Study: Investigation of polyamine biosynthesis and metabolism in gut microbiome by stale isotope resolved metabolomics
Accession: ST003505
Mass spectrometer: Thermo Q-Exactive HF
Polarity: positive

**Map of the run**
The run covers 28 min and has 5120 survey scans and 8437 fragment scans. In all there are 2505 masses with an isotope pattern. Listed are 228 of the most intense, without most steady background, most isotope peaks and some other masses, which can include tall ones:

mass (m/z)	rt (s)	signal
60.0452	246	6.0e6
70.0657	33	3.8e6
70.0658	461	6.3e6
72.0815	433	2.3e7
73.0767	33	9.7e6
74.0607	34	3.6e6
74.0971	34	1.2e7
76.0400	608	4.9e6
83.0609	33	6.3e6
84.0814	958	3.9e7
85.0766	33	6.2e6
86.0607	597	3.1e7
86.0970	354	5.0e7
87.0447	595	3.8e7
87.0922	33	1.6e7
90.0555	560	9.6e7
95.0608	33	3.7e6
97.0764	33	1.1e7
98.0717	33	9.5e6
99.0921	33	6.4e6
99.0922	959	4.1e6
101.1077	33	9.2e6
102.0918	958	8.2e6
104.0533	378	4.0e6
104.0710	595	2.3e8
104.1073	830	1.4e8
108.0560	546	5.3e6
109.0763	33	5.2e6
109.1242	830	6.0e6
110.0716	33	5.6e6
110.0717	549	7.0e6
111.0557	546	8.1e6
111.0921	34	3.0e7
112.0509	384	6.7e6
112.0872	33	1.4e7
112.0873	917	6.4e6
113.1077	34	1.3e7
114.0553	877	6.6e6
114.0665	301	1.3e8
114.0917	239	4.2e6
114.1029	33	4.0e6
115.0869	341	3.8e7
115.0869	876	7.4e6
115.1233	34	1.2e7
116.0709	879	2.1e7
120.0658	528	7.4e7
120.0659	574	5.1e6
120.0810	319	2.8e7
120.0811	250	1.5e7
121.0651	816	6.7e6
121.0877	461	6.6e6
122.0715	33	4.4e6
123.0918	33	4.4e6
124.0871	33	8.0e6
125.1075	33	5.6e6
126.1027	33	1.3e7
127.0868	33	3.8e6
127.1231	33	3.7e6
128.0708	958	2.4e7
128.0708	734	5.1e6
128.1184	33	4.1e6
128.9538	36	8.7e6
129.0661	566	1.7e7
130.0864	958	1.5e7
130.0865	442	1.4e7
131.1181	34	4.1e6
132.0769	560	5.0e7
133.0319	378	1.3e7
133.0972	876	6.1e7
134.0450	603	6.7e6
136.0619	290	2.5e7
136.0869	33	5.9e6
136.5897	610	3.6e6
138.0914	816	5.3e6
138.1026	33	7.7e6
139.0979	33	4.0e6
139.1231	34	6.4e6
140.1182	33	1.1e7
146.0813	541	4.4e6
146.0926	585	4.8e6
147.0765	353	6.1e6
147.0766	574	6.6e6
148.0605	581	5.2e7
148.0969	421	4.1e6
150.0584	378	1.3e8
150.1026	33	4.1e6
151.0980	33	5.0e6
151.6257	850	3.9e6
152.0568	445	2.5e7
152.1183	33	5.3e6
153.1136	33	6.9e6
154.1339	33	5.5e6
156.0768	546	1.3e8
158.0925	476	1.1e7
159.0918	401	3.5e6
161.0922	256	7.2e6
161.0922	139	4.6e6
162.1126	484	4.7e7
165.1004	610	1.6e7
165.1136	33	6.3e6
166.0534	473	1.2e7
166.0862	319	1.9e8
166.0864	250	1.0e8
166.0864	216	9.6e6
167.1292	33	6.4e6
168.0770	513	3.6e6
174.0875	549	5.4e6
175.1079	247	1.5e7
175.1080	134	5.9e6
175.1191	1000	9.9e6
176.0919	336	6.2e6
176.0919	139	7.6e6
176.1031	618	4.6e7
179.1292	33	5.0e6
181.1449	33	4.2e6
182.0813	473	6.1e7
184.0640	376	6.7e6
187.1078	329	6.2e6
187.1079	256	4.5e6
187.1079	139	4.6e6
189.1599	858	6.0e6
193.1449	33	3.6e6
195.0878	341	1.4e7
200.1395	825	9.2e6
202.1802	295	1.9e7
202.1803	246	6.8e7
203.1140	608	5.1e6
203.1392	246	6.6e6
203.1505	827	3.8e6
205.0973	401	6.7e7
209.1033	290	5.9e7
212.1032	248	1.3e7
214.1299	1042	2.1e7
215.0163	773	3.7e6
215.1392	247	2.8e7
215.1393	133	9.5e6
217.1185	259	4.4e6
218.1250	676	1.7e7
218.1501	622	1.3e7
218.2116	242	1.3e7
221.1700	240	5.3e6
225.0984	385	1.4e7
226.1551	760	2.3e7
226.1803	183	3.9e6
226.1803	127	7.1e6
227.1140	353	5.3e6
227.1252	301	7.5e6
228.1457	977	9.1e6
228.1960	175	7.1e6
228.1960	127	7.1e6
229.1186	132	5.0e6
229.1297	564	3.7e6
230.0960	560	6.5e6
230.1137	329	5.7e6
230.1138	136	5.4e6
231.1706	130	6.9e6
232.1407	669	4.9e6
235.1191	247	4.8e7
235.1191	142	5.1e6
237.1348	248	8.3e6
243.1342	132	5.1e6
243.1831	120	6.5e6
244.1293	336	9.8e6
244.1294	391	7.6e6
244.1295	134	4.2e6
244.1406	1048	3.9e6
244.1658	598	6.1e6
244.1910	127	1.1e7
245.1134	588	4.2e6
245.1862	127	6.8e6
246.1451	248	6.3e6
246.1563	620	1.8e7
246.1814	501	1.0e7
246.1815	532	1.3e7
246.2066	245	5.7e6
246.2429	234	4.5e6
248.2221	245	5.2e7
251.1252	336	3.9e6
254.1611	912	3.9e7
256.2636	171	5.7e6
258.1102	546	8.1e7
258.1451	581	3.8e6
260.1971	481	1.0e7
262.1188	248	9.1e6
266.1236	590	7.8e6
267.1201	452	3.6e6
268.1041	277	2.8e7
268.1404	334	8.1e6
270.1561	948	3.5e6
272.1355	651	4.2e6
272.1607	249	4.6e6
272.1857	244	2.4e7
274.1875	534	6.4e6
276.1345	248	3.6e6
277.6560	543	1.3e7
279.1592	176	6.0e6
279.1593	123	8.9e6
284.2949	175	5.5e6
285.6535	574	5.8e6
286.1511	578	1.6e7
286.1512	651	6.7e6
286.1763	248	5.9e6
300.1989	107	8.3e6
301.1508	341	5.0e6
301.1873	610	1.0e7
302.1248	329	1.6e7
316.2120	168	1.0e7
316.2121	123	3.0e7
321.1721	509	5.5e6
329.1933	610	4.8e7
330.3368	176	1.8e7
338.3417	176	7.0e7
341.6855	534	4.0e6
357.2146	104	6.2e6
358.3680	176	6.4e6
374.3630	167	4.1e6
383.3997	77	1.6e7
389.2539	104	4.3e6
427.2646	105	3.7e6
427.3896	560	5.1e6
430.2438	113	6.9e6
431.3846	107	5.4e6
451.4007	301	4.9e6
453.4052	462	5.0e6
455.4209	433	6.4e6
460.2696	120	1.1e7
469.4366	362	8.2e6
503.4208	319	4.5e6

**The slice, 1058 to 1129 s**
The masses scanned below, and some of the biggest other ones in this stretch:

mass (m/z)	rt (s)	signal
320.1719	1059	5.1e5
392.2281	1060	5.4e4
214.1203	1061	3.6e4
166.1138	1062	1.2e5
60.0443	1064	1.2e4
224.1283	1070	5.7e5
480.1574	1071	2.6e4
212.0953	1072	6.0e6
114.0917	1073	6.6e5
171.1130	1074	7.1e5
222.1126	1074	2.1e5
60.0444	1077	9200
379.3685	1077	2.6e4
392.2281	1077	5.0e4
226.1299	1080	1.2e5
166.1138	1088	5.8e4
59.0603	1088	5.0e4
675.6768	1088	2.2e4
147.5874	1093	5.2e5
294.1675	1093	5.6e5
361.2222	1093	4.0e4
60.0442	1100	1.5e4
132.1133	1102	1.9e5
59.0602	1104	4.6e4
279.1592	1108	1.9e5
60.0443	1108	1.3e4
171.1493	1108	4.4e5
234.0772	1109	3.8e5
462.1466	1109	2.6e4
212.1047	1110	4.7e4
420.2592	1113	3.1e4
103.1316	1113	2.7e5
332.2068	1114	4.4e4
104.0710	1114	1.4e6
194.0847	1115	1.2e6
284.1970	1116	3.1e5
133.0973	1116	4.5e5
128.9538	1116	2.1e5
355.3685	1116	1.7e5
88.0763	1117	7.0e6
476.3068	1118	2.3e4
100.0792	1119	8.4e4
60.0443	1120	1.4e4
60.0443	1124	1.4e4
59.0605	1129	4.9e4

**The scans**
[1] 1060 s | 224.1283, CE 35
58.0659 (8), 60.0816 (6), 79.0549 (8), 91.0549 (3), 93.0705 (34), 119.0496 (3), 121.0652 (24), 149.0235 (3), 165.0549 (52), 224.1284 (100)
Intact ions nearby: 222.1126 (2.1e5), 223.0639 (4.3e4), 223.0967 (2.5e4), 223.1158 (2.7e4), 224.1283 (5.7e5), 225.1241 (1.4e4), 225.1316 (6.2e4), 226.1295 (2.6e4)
Ion formula C12H18NO3+; adduct and structure open.
Peak formulas, by exact mass:
- 224.1284 = C12H18NO3+ (precursor)
- 165.0549 = C9H9O3+
- 121.0652 = C8H9O+
- 119.0496 = C8H7O+
- 93.0705 = C7H9+
- 91.0549 = C7H7+
- 79.0549 = C6H7+
- 60.0816 = C3H10N+
- 58.0659 = C3H8N+
Candidates for C12H18NO3 [M]+, with the chance of each:
- tyrosine betaine, C[N+](C)(C)C(Cc1ccc(O)cc1)C(=O)O 0.10
- C[N+](C)(C)CC(OC(=O)O)c1ccccc1 (in silico) 0.05
- not listed 0.85

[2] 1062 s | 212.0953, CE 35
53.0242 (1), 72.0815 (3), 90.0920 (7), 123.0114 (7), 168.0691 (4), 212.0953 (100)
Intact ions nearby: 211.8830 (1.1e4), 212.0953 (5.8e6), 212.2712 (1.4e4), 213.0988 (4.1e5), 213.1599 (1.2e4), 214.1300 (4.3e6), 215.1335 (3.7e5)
Ion formula C7H18NO4S+; adduct and structure open. Likely class: Organic sulfonic acids and derivatives.
Peak formulas, by exact mass:
- 212.0953 = C7H18NO4S+ (precursor)
- 168.0691 = C5H14NO3S+
- 123.0114 = C3H7O3S+
- 90.0920 = C4H12NO+
- 72.0815 = C4H10N+

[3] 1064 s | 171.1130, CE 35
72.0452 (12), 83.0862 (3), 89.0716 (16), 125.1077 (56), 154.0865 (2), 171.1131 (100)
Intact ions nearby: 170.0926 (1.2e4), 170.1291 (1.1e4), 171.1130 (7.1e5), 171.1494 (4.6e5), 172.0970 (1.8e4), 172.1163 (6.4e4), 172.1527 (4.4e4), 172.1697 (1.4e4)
Likely formula C8H14N2O2 ([M+H]+, ion C8H15N2O2+). Likely class: Carboxylic acids and derivatives.
Peak formulas, by exact mass:
- 171.1131 = C8H15N2O2+ (precursor)
- 154.0865 = C8H12NO2+
- 125.1077 = C7H13N2+
- 89.0716 = C3H9N2O+
- 83.0862 = C6H11+
- 72.0452 = C3H6NO+

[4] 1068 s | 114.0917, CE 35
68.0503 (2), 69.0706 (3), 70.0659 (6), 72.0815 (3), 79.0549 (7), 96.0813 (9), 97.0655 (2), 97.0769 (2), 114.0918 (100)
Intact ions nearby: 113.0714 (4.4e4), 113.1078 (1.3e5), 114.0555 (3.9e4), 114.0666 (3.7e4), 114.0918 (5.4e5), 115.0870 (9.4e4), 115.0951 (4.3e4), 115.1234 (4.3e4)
Ion formula C6H12NO+; adduct and structure open.
Peak formulas, by exact mass:
- 114.0918 = C6H12NO+ (precursor)
- 97.0655 = C6H9O+
- 96.0813 = C6H10N+
- 79.0549 = C6H7+
- 72.0815 = C4H10N+
- 70.0659 = C4H8N+
- 69.0706 = C5H9+
- 68.0503 = C4H6N+

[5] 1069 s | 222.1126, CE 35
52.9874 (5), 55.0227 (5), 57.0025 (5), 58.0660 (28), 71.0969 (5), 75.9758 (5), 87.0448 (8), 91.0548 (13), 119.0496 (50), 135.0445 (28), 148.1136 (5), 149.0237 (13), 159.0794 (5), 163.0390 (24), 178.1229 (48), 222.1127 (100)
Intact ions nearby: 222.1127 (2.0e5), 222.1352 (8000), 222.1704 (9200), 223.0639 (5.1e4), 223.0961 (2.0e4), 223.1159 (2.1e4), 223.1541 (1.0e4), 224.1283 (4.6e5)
Ion formula C12H16NO3+; adduct and structure open.
Peak formulas, by exact mass:
- 222.1127 = C12H16NO3+ (precursor)
- 178.1229 = C11H16NO+
- 163.0390 = C9H7O3+
- 149.0237 = C8H5O3+
- 148.1136 = C10H14N+
- 135.0445 = C8H7O2+
- 119.0496 = C8H7O+
- 91.0548 = C7H7+
- 87.0448 = C4H7O2+
- 58.0660 = C3H8N+
Candidates for C12H16NO3 [M]+, with the chance of each:
- C[N+](C)(C)CC(=O)c1ccc(C(=O)O)cc1 (in silico) 0.09
- C[N+](C)(C)C(C(=O)O)C(=O)c1ccccc1 (in silico) 0.07
- not listed 0.84

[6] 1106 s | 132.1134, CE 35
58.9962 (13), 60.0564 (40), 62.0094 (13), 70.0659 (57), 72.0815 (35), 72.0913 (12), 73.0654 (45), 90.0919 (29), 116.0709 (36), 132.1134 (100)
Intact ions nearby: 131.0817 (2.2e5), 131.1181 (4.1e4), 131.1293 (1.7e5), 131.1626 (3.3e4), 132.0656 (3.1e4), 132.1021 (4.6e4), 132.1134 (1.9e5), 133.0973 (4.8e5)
Ion formula C5H14N3O+; adduct and structure open.
Peak formulas, by exact mass:
- 132.1134 = C5H14N3O+ (precursor)
- 90.0919 = C4H12NO+
- 73.0654 = C4H9O+
- 72.0815 = C4H10N+
- 70.0659 = C4H8N+
Candidates for C5H13N3O [M+H]+, with the chance of each:
- 4-Guanidino-1-butanol, N=C(N)NCCCCO 0.14
- not listed 0.86

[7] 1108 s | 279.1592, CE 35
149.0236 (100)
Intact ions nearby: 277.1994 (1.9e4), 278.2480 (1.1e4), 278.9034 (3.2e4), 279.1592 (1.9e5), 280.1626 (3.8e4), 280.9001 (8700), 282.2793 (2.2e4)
Likely formula C16H22O4 ([M+H]+, ion C16H23O4+).
Peak formulas, by exact mass:
- 149.0236 = C8H5O3+

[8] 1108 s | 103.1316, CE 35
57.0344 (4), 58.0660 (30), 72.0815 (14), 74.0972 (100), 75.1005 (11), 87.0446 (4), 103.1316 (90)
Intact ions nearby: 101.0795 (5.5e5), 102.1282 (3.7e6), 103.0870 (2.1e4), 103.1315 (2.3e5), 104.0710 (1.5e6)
Tentatively Triethylamine, CCN(CC)CC (C6H15N, [M+H]+). The selected precursor is its M+1 isotope peak.

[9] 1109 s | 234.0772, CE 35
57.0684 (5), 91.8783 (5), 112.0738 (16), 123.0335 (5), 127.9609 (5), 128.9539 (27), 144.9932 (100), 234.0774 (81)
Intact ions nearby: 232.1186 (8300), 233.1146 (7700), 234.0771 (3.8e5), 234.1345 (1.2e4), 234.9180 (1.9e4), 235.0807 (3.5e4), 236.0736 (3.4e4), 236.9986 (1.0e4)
Likely formula C7H17NO4S ([M+Na]+, ion C7H17NNaO4S+). Likely class: Organic sulfonic acids and derivatives.
Peak formulas, by exact mass:
- 234.0774 = C7H17NNaO4S+ (precursor)
- 144.9932 = C3H6NaO3S+
- 112.0738 = C4H11NNaO+
Candidates for C7H17NO4S [M+Na]+, with the chance of each:
- C[N+](C)(CCO)CCCS(=O)(=O)[O-] 0.54
- not listed 0.46

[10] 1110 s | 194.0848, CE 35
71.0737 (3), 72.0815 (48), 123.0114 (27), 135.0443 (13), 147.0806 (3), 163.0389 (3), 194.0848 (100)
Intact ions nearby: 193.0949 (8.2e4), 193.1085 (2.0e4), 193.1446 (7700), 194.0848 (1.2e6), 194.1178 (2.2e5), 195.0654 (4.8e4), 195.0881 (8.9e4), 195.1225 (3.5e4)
Tentatively 3-[2-hydroxypropyl(methyl)amino]propane-1-sulfonic acid, CC(O)CN(C)CCCS(=O)(=O)O or a related isomer (C7H17NO4S, [M+H-H2O]+).
Peak formulas, by exact mass:
- 194.0848 = C7H16NO3S+ (precursor)
- 123.0114 = C3H7O3S+
- 72.0815 = C4H10N+
Candidates for C7H17NO4S [M+H-H2O]+, with the chance of each:
- 3-[2-hydroxypropyl(methyl)amino]propane-1-sulfonic acid, CC(O)CN(C)CCCS(=O)(=O)O 0.27
- C[N+](C)(CCO)CCCS(=O)(=O)[O-] 0.03
- not listed 0.70

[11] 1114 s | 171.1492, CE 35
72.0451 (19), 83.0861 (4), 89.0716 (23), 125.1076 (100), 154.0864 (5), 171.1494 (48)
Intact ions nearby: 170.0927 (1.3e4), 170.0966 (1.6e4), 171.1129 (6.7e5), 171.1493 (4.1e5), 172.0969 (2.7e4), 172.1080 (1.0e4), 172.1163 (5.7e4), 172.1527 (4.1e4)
Likely formula C9H18N2O ([M+H]+, ion C9H19N2O+). The spectrum may be mixed.
Peak formulas, by exact mass:
- 171.1494 = C9H19N2O+ (precursor)
- 125.1076 = C7H13N2+
- 89.0716 = C3H9N2O+
- 83.0861 = C6H11+
- 72.0451 = C3H6NO+

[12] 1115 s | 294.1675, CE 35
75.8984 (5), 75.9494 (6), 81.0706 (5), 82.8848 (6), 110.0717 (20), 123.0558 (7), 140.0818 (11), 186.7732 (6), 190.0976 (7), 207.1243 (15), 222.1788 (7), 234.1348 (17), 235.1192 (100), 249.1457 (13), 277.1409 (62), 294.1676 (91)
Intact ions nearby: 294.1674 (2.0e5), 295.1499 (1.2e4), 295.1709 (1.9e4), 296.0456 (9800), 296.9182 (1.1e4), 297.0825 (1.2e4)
Likely formula C12H19N7O2 ([M+H]+, ion C12H20N7O2+).
Peak formulas, by exact mass:
- 294.1676 = C12H20N7O2+ (precursor)
- 235.1192 = C11H15N4O2+
- 207.1243 = C10H15N4O+
- 190.0976 = C10H12N3O+
- 140.0818 = C6H10N3O+
- 123.0558 = C6H7N2O+
- 110.0717 = C5H8N3+
- 81.0706 = C6H9+
Candidates for C12H19N7O2 [M+H]+, with the chance of each:
- N=C(N)NCCCC1NC(=O)C(Cc2cnc[nH]2)NC1=O (in silico) 0.20
- not listed 0.80

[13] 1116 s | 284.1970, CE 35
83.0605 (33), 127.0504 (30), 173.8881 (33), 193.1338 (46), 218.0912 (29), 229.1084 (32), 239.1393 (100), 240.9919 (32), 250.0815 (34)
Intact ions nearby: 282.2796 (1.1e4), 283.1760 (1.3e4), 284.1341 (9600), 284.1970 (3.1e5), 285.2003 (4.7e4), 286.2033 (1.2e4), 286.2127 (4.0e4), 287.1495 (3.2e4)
Ion formula probably C14H26N3O3+. This scan alone may not settle the call.
Peak formulas, by exact mass:
- 239.1393 = C12H19N2O3+
- 193.1338 = C11H17N2O+
- 127.0504 = C5H7N2O2+
- 83.0605 = C4H7N2+

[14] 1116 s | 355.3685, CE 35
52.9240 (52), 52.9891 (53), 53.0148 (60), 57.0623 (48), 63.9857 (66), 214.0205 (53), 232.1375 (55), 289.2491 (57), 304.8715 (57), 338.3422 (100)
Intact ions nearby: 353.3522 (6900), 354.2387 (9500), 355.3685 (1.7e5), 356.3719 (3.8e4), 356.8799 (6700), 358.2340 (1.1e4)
Ion formula probably C22H47N2O+. Much of the strong signal is not assigned to this ion.

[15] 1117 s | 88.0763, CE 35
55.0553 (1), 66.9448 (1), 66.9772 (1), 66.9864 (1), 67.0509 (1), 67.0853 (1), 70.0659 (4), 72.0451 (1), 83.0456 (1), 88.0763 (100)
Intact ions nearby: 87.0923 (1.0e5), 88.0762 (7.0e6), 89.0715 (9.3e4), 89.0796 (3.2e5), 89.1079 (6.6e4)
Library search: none. No formula scored well. Losses from the precursor: H2O to 70.0659. Low-mass fragments fit 72.0451 C3H6NO+, 70.0659 C4H8N+. Commonly read as 70.0659 (proline immonium), though other structures fit.

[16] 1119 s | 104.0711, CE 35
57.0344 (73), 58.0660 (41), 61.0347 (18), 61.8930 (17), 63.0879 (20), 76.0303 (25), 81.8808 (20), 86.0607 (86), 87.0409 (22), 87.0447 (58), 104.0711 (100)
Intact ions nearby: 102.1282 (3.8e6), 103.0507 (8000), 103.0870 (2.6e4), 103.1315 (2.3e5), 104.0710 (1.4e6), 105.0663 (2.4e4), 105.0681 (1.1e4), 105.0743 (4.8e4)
Tentatively 3-aminoisobutanoic acid, CC(CN)C(=O)O (C4H9NO2, [M+H]+).
Peak formulas, by exact mass:
- 104.0711 = C4H10NO2+ (precursor)
- 87.0447 = C4H7O2+
- 86.0607 = C4H8NO+
- 58.0660 = C3H8N+
- 57.0344 = C3H5O+
Candidates for C4H9NO2 [M+H]+, with the chance of each:
- 3-aminoisobutanoic acid, CC(CN)C(=O)O 0.52
- 2-(aminomethyl)oxetan-3-ol, NCC1OCC1O 0.04
- not listed 0.44

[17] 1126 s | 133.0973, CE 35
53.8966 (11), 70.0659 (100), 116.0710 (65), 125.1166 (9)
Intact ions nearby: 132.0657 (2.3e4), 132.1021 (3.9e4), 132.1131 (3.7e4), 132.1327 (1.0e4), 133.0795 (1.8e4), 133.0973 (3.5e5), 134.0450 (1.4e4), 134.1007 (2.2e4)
Likely formula C5H12N2O2 ([M+H]+, ion C5H13N2O2+). Likely class: Carboxylic acids and derivatives.
Peak formulas, by exact mass:
- 116.0710 = C5H10NO2+
- 70.0659 = C4H8N+
Candidates for C5H12N2O2 [M+H]+, with the chance of each:
- Ornithine, NCCCC(N)C(=O)O 0.34
- not listed 0.66

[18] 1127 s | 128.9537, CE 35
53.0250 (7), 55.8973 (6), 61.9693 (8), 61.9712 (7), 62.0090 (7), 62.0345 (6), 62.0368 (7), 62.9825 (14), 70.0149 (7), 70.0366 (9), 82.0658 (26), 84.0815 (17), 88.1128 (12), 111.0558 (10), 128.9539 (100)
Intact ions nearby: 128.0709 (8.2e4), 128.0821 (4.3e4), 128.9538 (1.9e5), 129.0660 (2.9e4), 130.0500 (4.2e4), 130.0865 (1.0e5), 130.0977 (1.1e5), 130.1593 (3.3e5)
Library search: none. No formula scored well.

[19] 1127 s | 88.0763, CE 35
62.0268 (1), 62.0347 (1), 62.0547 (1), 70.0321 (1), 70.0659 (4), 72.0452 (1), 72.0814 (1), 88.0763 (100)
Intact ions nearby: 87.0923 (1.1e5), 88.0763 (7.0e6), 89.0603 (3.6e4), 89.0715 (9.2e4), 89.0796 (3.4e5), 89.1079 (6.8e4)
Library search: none. No formula scored well. Losses from the precursor: H2O to 70.0659. Low-mass fragments fit 72.0814 C4H10N+, 72.0452 C3H6NO+, 70.0659 C4H8N+. Commonly read as 70.0659 (proline immonium), though other structures fit.

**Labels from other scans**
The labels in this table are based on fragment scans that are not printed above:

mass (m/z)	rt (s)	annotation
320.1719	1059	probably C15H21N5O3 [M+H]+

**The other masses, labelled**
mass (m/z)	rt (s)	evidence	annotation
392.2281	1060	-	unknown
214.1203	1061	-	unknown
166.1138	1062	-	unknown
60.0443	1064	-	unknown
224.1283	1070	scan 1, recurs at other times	C12H18NO3+ (perhaps background, or a peak's tail)
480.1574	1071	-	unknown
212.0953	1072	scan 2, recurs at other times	C7H18NO4S+ (perhaps background, or a peak's tail)
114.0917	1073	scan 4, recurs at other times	C6H12NO+ (perhaps background, or a peak's tail)
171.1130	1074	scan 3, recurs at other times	probably C8H14N2O2 [M+H]+ (perhaps background, or a peak's tail)
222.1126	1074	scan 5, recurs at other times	C12H16NO3+ (perhaps background, or a peak's tail)
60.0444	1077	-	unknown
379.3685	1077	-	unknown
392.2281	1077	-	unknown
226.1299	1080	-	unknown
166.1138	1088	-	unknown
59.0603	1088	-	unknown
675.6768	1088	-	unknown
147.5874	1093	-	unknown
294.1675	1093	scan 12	probably C12H19N7O2 [M+H]+
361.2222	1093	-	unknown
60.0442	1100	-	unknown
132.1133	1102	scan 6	C5H14N3O+
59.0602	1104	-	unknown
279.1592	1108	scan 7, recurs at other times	probably C16H22O4 [M+H]+ (perhaps background, or a peak's tail)
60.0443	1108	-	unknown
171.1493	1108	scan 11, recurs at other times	probably C9H18N2O [M+H]+ (the spectrum may be mixed) (perhaps background, or a peak's tail)
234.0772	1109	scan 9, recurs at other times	probably C7H17NO4S [M+Na]+ (perhaps background, or a peak's tail)
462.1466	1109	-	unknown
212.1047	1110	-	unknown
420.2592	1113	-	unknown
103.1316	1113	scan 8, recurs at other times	perhaps an isotope peak of C6H16N+ (perhaps background, or a peak's tail)
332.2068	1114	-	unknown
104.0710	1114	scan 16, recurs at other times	tentatively 3-aminoisobutanoic acid, C4H9NO2 [M+H]+ (perhaps background, or a peak's tail)
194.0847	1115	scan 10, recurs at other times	tentatively 3-[2-hydroxypropyl(methyl)amino]propane-1-sulfonic acid or an isomer, C7H17NO4S [M+H-H2O]+, usually a lab contaminant (perhaps background, or a peak's tail)
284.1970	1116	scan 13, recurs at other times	tentatively C14H26N3O3+ (perhaps background, or a peak's tail)
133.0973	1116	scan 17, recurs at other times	probably C5H12N2O2 [M+H]+ (perhaps background, or a peak's tail)
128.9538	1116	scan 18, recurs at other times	unknown (perhaps background, or a peak's tail)
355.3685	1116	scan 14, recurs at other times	tentatively C22H47N2O+ (the spectrum may be mixed) (perhaps background, or a peak's tail)
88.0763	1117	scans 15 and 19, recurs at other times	unknown (perhaps background, or a peak's tail)
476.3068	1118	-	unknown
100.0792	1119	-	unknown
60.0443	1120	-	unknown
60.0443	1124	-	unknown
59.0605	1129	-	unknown